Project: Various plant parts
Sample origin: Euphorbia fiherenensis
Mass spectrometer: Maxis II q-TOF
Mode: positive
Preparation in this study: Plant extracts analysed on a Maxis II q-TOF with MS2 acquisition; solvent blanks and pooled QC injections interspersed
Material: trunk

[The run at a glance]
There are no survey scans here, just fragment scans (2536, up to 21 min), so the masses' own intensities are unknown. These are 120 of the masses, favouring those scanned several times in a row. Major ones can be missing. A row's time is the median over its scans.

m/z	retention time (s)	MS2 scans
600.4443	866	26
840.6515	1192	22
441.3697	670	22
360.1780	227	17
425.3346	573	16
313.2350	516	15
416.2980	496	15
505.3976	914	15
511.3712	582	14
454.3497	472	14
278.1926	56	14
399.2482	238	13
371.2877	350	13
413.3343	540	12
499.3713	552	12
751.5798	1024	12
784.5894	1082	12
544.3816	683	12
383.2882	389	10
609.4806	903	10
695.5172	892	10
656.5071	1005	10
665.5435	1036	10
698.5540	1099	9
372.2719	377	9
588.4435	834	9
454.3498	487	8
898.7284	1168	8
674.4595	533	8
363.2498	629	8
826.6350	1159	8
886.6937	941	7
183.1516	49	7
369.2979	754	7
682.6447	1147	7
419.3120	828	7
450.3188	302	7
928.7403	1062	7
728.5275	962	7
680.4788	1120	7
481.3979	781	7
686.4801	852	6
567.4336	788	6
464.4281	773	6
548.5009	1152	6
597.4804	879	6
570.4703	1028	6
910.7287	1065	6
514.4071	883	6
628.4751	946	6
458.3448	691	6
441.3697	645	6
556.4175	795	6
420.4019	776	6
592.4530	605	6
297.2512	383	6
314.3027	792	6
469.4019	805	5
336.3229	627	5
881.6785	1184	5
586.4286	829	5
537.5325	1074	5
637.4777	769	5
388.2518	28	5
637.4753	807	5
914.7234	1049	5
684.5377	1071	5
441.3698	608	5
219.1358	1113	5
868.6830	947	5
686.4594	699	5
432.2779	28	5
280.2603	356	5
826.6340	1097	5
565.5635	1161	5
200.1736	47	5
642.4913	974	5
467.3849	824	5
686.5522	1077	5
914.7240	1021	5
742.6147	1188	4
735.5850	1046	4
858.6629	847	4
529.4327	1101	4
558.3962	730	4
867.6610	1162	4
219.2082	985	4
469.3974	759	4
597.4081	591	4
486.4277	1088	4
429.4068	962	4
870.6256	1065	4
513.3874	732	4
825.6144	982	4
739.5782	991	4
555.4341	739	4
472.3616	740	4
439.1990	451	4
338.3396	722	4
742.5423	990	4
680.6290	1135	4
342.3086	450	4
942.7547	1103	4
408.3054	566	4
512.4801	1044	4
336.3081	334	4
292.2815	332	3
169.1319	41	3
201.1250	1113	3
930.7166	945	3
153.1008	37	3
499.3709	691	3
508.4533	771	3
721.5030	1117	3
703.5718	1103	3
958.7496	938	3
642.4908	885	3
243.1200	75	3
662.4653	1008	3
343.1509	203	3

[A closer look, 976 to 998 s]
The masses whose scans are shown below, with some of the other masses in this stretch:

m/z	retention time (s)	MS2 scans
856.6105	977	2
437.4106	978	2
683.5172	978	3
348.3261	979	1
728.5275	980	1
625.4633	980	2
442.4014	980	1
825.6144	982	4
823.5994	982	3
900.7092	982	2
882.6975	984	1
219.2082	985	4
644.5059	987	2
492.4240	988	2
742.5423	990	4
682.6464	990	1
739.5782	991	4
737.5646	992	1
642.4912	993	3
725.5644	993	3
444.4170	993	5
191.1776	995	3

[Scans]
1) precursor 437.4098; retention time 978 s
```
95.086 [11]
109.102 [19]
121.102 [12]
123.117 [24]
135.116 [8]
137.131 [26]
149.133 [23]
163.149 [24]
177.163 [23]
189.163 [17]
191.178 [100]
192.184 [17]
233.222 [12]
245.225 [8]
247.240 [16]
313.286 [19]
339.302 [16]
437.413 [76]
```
Fragments with one fitting formula: 163.149 C12H19+, 149.133 C11H17+, 121.102 C9H13+, 109.102 C8H13+, 95.086 C7H11+. Candidate ion formulas, none certain: C27H53N2O2+ 0.39; C32H53+ 0.12. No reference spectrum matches.

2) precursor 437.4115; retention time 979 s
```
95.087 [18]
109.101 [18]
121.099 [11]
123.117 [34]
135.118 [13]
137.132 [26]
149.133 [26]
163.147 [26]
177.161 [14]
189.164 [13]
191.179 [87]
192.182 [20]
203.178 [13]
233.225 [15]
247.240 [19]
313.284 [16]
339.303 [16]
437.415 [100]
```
Fragments with one fitting formula: 149.133 C11H17+, 135.118 C10H15+, 123.117 C9H15+, 95.087 C7H11+. Candidate ion formulas, none certain: C32H53+ 0.40; C27H53N2O2+ 0.13. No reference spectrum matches.

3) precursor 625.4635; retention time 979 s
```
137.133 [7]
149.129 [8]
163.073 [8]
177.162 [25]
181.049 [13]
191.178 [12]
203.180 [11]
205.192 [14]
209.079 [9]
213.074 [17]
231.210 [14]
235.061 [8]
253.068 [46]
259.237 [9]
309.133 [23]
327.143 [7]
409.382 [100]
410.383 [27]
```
Tentative composition C36H65O8+. This ion alone may not settle the call.
Peak formulas, by exact mass: 137.133 = C10H17+; 177.162 = C13H21+; 181.049 = C9H9O4+; 191.178 = C14H23+; 203.180 = C15H23+; 209.079 = C11H13O4+; 213.074 = C10H13O5+; 231.210 = C17H27+; 235.061 = C12H11O5+; 253.068 = C12H13O6+; 309.133 = C16H21O6+; 327.143 = C16H23O7+

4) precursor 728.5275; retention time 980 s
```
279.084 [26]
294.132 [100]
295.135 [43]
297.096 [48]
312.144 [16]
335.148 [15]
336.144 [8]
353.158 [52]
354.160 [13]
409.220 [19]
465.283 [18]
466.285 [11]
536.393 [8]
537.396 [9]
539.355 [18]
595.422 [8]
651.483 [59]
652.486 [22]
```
Candidate ion formulas, none certain: C40H75NO8P+ 0.11. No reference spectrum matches.

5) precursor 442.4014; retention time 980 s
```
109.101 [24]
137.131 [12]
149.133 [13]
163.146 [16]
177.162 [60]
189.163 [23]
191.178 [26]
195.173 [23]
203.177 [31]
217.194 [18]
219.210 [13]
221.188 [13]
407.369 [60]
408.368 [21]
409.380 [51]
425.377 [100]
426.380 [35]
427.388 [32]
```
Tentative composition C30H52NO+. This ion alone may not settle the call.
Peak formulas, by exact mass: 109.101 = C8H13+; 137.131 = C10H17+; 149.133 = C11H17+; 163.146 = C12H19+; 177.162 = C13H21+; 189.163 = C14H21+; 191.178 = C14H23+; 195.173 = C13H23O+; 203.177 = C15H23+; 217.194 = C16H25+; 219.210 = C16H27+; 221.188 = C15H25O+; 407.369 = C30H47+ (H2O + NH3 lost); 425.377 = C30H49O+ (NH3 lost)

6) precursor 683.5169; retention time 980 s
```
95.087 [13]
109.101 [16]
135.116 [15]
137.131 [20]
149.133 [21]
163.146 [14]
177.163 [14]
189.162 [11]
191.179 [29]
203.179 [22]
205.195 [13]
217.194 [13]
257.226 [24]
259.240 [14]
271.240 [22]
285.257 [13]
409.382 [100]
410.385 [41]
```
Fragments with one fitting formula: 149.133 C11H17+, 95.087 C7H11+. Candidate ion formulas, none certain: C50H67O+ 0.09. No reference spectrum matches.

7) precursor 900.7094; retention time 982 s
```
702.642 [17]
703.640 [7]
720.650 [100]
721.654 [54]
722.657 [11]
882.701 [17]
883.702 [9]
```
Neutral losses: H2O to 882.701, C6H12O6 to 720.650. Formula: undetermined. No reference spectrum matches.

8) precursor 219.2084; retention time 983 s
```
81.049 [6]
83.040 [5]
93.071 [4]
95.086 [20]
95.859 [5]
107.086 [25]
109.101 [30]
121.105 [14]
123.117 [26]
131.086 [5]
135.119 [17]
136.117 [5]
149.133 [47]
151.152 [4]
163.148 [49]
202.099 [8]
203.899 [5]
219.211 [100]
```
Composition C16H27+; not identified further. This scan alone may not settle the call.
Peak formulas, by exact mass: 93.071 = C7H9+ (C9H18 lost); 95.086 = C7H11+ (C9H16 lost); 107.086 = C8H11+ (C8H16 lost); 109.101 = C8H13+ (C8H14 lost); 123.117 = C9H15+ (C7H12 lost); 149.133 = C11H17+ (C5H10 lost); 163.148 = C12H19+ (C4H8 lost); 219.211 = precursor

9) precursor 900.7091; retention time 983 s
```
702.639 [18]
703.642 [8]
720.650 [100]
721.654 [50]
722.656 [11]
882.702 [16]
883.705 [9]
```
Neutral losses: H2O to 882.702, C6H12O6 to 720.650. Formula: undetermined. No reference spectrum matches.

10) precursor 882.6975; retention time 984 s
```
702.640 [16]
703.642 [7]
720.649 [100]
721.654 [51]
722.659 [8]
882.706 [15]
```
Neutral losses: C6H10O5 to 720.649, C6H12O6 to 702.640. Formula: undetermined. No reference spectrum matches.

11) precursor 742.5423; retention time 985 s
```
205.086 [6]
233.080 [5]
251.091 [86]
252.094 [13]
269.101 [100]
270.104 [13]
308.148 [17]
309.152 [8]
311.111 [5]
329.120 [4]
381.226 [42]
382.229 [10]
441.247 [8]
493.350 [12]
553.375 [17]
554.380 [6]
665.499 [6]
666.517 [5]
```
Tentative composition C41H77NO8P+. This scan alone may not settle the call.

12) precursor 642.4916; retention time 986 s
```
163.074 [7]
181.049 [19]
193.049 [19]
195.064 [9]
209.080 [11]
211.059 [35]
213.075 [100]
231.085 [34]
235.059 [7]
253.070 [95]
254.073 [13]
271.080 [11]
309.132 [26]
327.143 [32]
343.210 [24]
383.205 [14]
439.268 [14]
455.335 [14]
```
Ion C36H68NO8+, likely [M+NH4]+ of C36H64O8; structure open.
Peak formulas, by exact mass: 163.074 = C10H11O2+; 181.049 = C9H9O4+; 193.049 = C10H9O4+; 195.064 = C10H11O4+; 209.080 = C11H13O4+; 211.059 = C10H11O5+; 213.075 = C10H13O5+; 231.085 = C10H15O6+; 235.059 = C12H11O5+; 253.070 = C12H13O6+; 271.080 = C12H15O7+; 309.132 = C16H21O6+; 327.143 = C16H23O7+; 343.210 = C18H31O6+; 455.335 = C26H47O6+ (C10H21NO2 lost)

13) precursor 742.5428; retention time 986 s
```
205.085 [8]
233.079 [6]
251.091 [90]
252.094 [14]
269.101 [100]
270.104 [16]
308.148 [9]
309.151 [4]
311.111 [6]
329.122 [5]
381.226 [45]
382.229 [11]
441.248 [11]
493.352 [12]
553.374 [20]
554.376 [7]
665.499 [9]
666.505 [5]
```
Tentative composition C41H77NO8P+. This scan alone may not settle the call.

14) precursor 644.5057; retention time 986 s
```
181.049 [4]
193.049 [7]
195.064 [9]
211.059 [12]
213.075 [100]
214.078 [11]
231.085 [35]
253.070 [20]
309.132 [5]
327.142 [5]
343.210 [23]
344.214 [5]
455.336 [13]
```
Ion C36H70NO8+, likely [M+NH4]+ of C36H66O8; structure open.
Peak formulas, by exact mass: 181.049 = C9H9O4+; 193.049 = C10H9O4+; 195.064 = C10H11O4+; 211.059 = C10H11O5+; 213.075 = C10H13O5+; 231.085 = C10H15O6+; 253.070 = C12H13O6+; 309.132 = C16H21O6+; 327.142 = C16H23O7+; 343.210 = C18H31O6+; 455.336 = C26H47O6+ (C10H23NO2 lost)

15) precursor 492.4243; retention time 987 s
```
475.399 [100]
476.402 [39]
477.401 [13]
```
Neutral losses: NH3 to 475.399. Candidate ion formulas, none certain: C27H58NO6+ 0.82; C31H58NOS+ 0.13. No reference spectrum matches.

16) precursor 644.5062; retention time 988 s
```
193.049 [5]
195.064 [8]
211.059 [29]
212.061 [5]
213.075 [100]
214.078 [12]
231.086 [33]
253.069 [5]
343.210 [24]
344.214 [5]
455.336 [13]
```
Ion C36H70NO8+, likely [M+NH4]+ of C36H66O8; structure open.
Peak formulas, by exact mass: 193.049 = C10H9O4+; 195.064 = C10H11O4+; 211.059 = C10H11O5+; 213.075 = C10H13O5+; 231.086 = C10H15O6+; 253.069 = C12H13O6+; 343.210 = C18H31O6+; 455.336 = C26H47O6+ (C10H23NO2 lost)

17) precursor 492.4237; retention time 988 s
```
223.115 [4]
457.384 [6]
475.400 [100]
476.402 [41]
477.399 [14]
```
Neutral losses: NH3 to 475.400. Candidate ion formulas, none certain: C27H58NO6+ 0.77; C31H58NOS+ 0.13. If C27H58NO6+: assigned product ions: 475.400 C27H55O6+, 457.384 C27H53O5+, 223.115 C9H19O6+. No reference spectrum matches.

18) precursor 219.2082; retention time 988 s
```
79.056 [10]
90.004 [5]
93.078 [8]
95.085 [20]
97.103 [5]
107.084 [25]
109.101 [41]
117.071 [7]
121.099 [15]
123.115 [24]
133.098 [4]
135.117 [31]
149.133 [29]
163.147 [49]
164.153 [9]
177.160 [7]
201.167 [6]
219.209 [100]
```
Composition C16H27+; not identified further. This scan alone may not settle the call.
Peak formulas, by exact mass: 79.056 = C6H7+ (C10H20 lost); 95.085 = C7H11+ (C9H16 lost); 97.103 = C7H13+ (C9H14 lost); 107.084 = C8H11+ (C8H16 lost); 109.101 = C8H13+ (C8H14 lost); 123.115 = C9H15+ (C7H12 lost); 135.117 = C10H15+ (C6H12 lost); 149.133 = C11H17+ (C5H10 lost); 163.147 = C12H19+ (C4H8 lost); 219.209 = precursor

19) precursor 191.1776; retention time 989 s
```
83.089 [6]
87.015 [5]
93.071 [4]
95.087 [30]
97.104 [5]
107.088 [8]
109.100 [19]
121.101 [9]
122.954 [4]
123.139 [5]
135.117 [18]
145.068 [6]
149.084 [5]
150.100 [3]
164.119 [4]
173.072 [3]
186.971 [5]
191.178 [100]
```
Tentative composition C14H23+. May be an in-source fragment.
Peak formulas, by exact mass: 93.071 = C7H9+ (C7H14 lost); 95.087 = C7H11+ (C7H12 lost); 109.100 = C8H13+ (C6H10 lost); 121.101 = C9H13+ (C5H10 lost); 135.117 = C10H15+ (C4H8 lost); 191.178 = precursor

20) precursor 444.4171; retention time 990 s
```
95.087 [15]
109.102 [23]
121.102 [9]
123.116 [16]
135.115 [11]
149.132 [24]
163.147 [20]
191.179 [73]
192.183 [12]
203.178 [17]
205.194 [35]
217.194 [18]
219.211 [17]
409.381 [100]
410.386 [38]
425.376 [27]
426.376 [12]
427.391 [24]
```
Ion C30H54NO+, likely [M+NH4]+ of C30H50O; structure open.
Peak formulas, by exact mass: 95.087 = C7H11+; 109.102 = C8H13+; 121.102 = C9H13+; 123.116 = C9H15+; 135.115 = C10H15+; 149.132 = C11H17+; 163.147 = C12H19+; 191.179 = C14H23+; 203.178 = C15H23+; 205.194 = C15H25+; 217.194 = C16H25+; 219.211 = C16H27+; 409.381 = C30H49+ (H2O + NH3 lost); 427.391 = C30H51O+ (NH3 lost)

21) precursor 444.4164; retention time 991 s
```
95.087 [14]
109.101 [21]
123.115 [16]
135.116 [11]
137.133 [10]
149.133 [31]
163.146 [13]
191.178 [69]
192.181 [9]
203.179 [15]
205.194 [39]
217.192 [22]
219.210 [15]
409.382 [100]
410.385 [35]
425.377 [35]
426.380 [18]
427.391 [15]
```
Ion C30H54NO+, likely [M+NH4]+ of C30H50O; structure open.
Peak formulas, by exact mass: 95.087 = C7H11+; 109.101 = C8H13+; 123.115 = C9H15+; 135.116 = C10H15+; 137.133 = C10H17+; 149.133 = C11H17+; 163.146 = C12H19+; 191.178 = C14H23+; 203.179 = C15H23+; 205.194 = C15H25+; 219.210 = C16H27+; 409.382 = C30H49+ (H2O + NH3 lost); 427.391 = C30H51O+ (NH3 lost)
Possible structures for C30H50O [M+NH4]+ (probability): beta-amyrin, CC1(C)CCC2(C)CCC3(C)C(=CCC4C5(C)CCC(O)C(C)(C)C5CCC43C)C2C1 (22%); CC(C)C1=C2CCC3(C)C(CCC4C5(C)CCC(O)C(C)(C)C5CCC43C)C2(C)CC1 (4%); none of these (74%)

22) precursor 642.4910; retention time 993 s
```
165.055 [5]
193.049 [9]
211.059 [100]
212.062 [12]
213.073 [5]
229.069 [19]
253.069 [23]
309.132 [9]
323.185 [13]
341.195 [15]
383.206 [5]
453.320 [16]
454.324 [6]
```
Ion C36H68NO8+, likely [M+NH4]+ of C36H64O8; structure open.
Peak formulas, by exact mass: 165.055 = C9H9O3+; 193.049 = C10H9O4+; 211.059 = C10H11O5+; 213.073 = C10H13O5+; 229.069 = C10H13O6+; 253.069 = C12H13O6+; 309.132 = C16H21O6+; 323.185 = C18H27O5+; 341.195 = C18H29O6+; 453.320 = C26H45O6+ (C10H23NO2 lost)

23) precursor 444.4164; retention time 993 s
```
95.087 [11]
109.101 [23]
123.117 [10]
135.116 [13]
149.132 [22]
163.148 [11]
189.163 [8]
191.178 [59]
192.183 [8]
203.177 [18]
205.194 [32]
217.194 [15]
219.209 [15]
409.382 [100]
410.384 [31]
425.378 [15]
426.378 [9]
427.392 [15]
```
Ion C30H54NO+, likely [M+NH4]+ of C30H50O; structure open.
Peak formulas, by exact mass: 95.087 = C7H11+; 109.101 = C8H13+; 123.117 = C9H15+; 135.116 = C10H15+; 149.132 = C11H17+; 163.148 = C12H19+; 189.163 = C14H21+; 191.178 = C14H23+; 203.177 = C15H23+; 205.194 = C15H25+; 217.194 = C16H25+; 219.209 = C16H27+; 409.382 = C30H49+ (H2O + NH3 lost); 427.392 = C30H51O+ (NH3 lost)
Possible structures for C30H50O [M+NH4]+ (probability): beta-amyrin, CC1(C)CCC2(C)CCC3(C)C(=CCC4C5(C)CCC(O)C(C)(C)C5CCC43C)C2C1 (22%); CC(C)C1=C2CCC3(C)C(CCC4C5(C)CCC(O)C(C)(C)C5CCC43C)C2(C)CC1 (4%); none of these (74%)

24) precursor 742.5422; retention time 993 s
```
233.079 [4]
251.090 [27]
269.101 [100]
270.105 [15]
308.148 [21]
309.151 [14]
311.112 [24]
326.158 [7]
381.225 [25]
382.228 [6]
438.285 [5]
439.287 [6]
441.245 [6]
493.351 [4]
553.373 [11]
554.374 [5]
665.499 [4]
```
Tentative composition C41H77NO8P+. This scan alone may not settle the call.

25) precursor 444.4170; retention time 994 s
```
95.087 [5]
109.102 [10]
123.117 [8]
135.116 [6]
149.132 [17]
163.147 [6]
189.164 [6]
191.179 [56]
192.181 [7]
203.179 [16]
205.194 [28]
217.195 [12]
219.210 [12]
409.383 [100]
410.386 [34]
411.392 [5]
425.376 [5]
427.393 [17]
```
Ion C30H54NO+, likely [M+NH4]+ of C30H50O; structure open.
Peak formulas, by exact mass: 95.087 = C7H11+; 109.102 = C8H13+; 123.117 = C9H15+; 135.116 = C10H15+; 149.132 = C11H17+; 163.147 = C12H19+; 189.164 = C14H21+; 191.179 = C14H23+; 203.179 = C15H23+; 205.194 = C15H25+; 217.195 = C16H25+; 219.210 = C16H27+; 409.383 = C30H49+ (H2O + NH3 lost); 427.393 = C30H51O+ (NH3 lost)
Possible structures for C30H50O [M+NH4]+ (probability): beta-amyrin, CC1(C)CCC2(C)CCC3(C)C(=CCC4C5(C)CCC(O)C(C)(C)C5CCC43C)C2C1 (22%); CC(C)C1=C2CCC3(C)C(CCC4C5(C)CCC(O)C(C)(C)C5CCC43C)C2(C)CC1 (4%); none of these (74%)

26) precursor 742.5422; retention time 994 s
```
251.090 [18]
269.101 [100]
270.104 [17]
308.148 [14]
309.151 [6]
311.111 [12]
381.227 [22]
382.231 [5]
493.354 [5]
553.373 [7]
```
Tentative composition C41H77NO8P+. This scan alone may not settle the call.

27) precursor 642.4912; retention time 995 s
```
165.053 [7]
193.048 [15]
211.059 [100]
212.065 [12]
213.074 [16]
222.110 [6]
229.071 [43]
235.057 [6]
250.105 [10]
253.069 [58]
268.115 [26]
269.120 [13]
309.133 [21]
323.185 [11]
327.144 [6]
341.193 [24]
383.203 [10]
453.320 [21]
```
Ion C36H68NO8+, likely [M+NH4]+ of C36H64O8; structure open.
Peak formulas, by exact mass: 165.053 = C9H9O3+; 193.048 = C10H9O4+; 211.059 = C10H11O5+; 213.074 = C10H13O5+; 222.110 = C12H16NO3+; 229.071 = C10H13O6+; 235.057 = C12H11O5+; 250.105 = C13H16NO4+; 253.069 = C12H13O6+; 309.133 = C16H21O6+; 323.185 = C18H27O5+; 327.144 = C16H23O7+; 453.320 = C26H45O6+ (C10H23NO2 lost)

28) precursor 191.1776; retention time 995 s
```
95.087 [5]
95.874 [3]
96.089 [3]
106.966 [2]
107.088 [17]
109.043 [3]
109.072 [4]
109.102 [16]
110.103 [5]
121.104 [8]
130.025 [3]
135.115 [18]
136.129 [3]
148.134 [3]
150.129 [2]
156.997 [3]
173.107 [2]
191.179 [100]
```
Composition C14H23+; not identified further. This scan alone may not settle the call.

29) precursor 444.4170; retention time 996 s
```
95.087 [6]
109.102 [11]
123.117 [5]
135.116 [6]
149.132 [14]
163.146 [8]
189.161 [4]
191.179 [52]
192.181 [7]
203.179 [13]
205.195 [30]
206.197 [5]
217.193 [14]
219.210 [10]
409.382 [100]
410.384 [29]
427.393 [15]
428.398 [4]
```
Ion C30H54NO+, likely [M+NH4]+ of C30H50O; structure open.
Peak formulas, by exact mass: 95.087 = C7H11+; 109.102 = C8H13+; 123.117 = C9H15+; 135.116 = C10H15+; 149.132 = C11H17+; 163.146 = C12H19+; 189.161 = C14H21+; 191.179 = C14H23+; 203.179 = C15H23+; 205.195 = C15H25+; 217.193 = C16H25+; 219.210 = C16H27+; 409.382 = C30H49+ (H2O + NH3 lost); 427.393 = C30H51O+ (NH3 lost)
Possible structures for C30H50O [M+NH4]+ (probability): beta-amyrin, CC1(C)CCC2(C)CCC3(C)C(=CCC4C5(C)CCC(O)C(C)(C)C5CCC43C)C2C1 (22%); CC(C)C1=C2CCC3(C)C(CCC4C5(C)CCC(O)C(C)(C)C5CCC43C)C2(C)CC1 (4%); none of these (74%)

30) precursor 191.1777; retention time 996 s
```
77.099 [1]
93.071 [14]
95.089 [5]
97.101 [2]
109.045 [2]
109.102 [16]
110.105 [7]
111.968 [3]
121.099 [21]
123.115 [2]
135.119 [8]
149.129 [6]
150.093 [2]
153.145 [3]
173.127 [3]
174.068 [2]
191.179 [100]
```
Tentative composition C14H23+. This scan alone may not settle the call.
Peak formulas, by exact mass: 93.071 = C7H9+ (C7H14 lost); 97.101 = C7H13+ (C7H10 lost); 109.102 = C8H13+ (C6H10 lost); 121.099 = C9H13+ (C5H10 lost); 123.115 = C9H15+ (C5H8 lost); 191.179 = precursor

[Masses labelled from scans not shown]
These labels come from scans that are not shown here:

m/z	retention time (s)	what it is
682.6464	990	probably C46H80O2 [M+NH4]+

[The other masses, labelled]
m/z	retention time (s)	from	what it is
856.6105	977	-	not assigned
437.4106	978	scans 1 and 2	not assigned
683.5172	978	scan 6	not assigned
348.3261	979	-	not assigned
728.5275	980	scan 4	not assigned
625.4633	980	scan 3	tentatively C36H65O8+
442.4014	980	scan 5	tentatively C30H52NO+
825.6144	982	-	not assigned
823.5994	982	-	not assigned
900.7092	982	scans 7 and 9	not assigned
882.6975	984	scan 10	not assigned
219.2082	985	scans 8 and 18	probably C16H27+
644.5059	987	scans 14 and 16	probably C36H66O8 [M+NH4]+
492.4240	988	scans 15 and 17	not assigned
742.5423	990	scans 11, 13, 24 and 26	tentatively C41H77NO8P+
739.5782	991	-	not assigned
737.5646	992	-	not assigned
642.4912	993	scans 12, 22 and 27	probably C36H64O8 [M+NH4]+
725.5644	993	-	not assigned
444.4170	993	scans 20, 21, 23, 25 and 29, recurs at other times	probably C30H50O [M+NH4]+ (perhaps background, or a peak's tail)
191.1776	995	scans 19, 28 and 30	tentatively C14H23+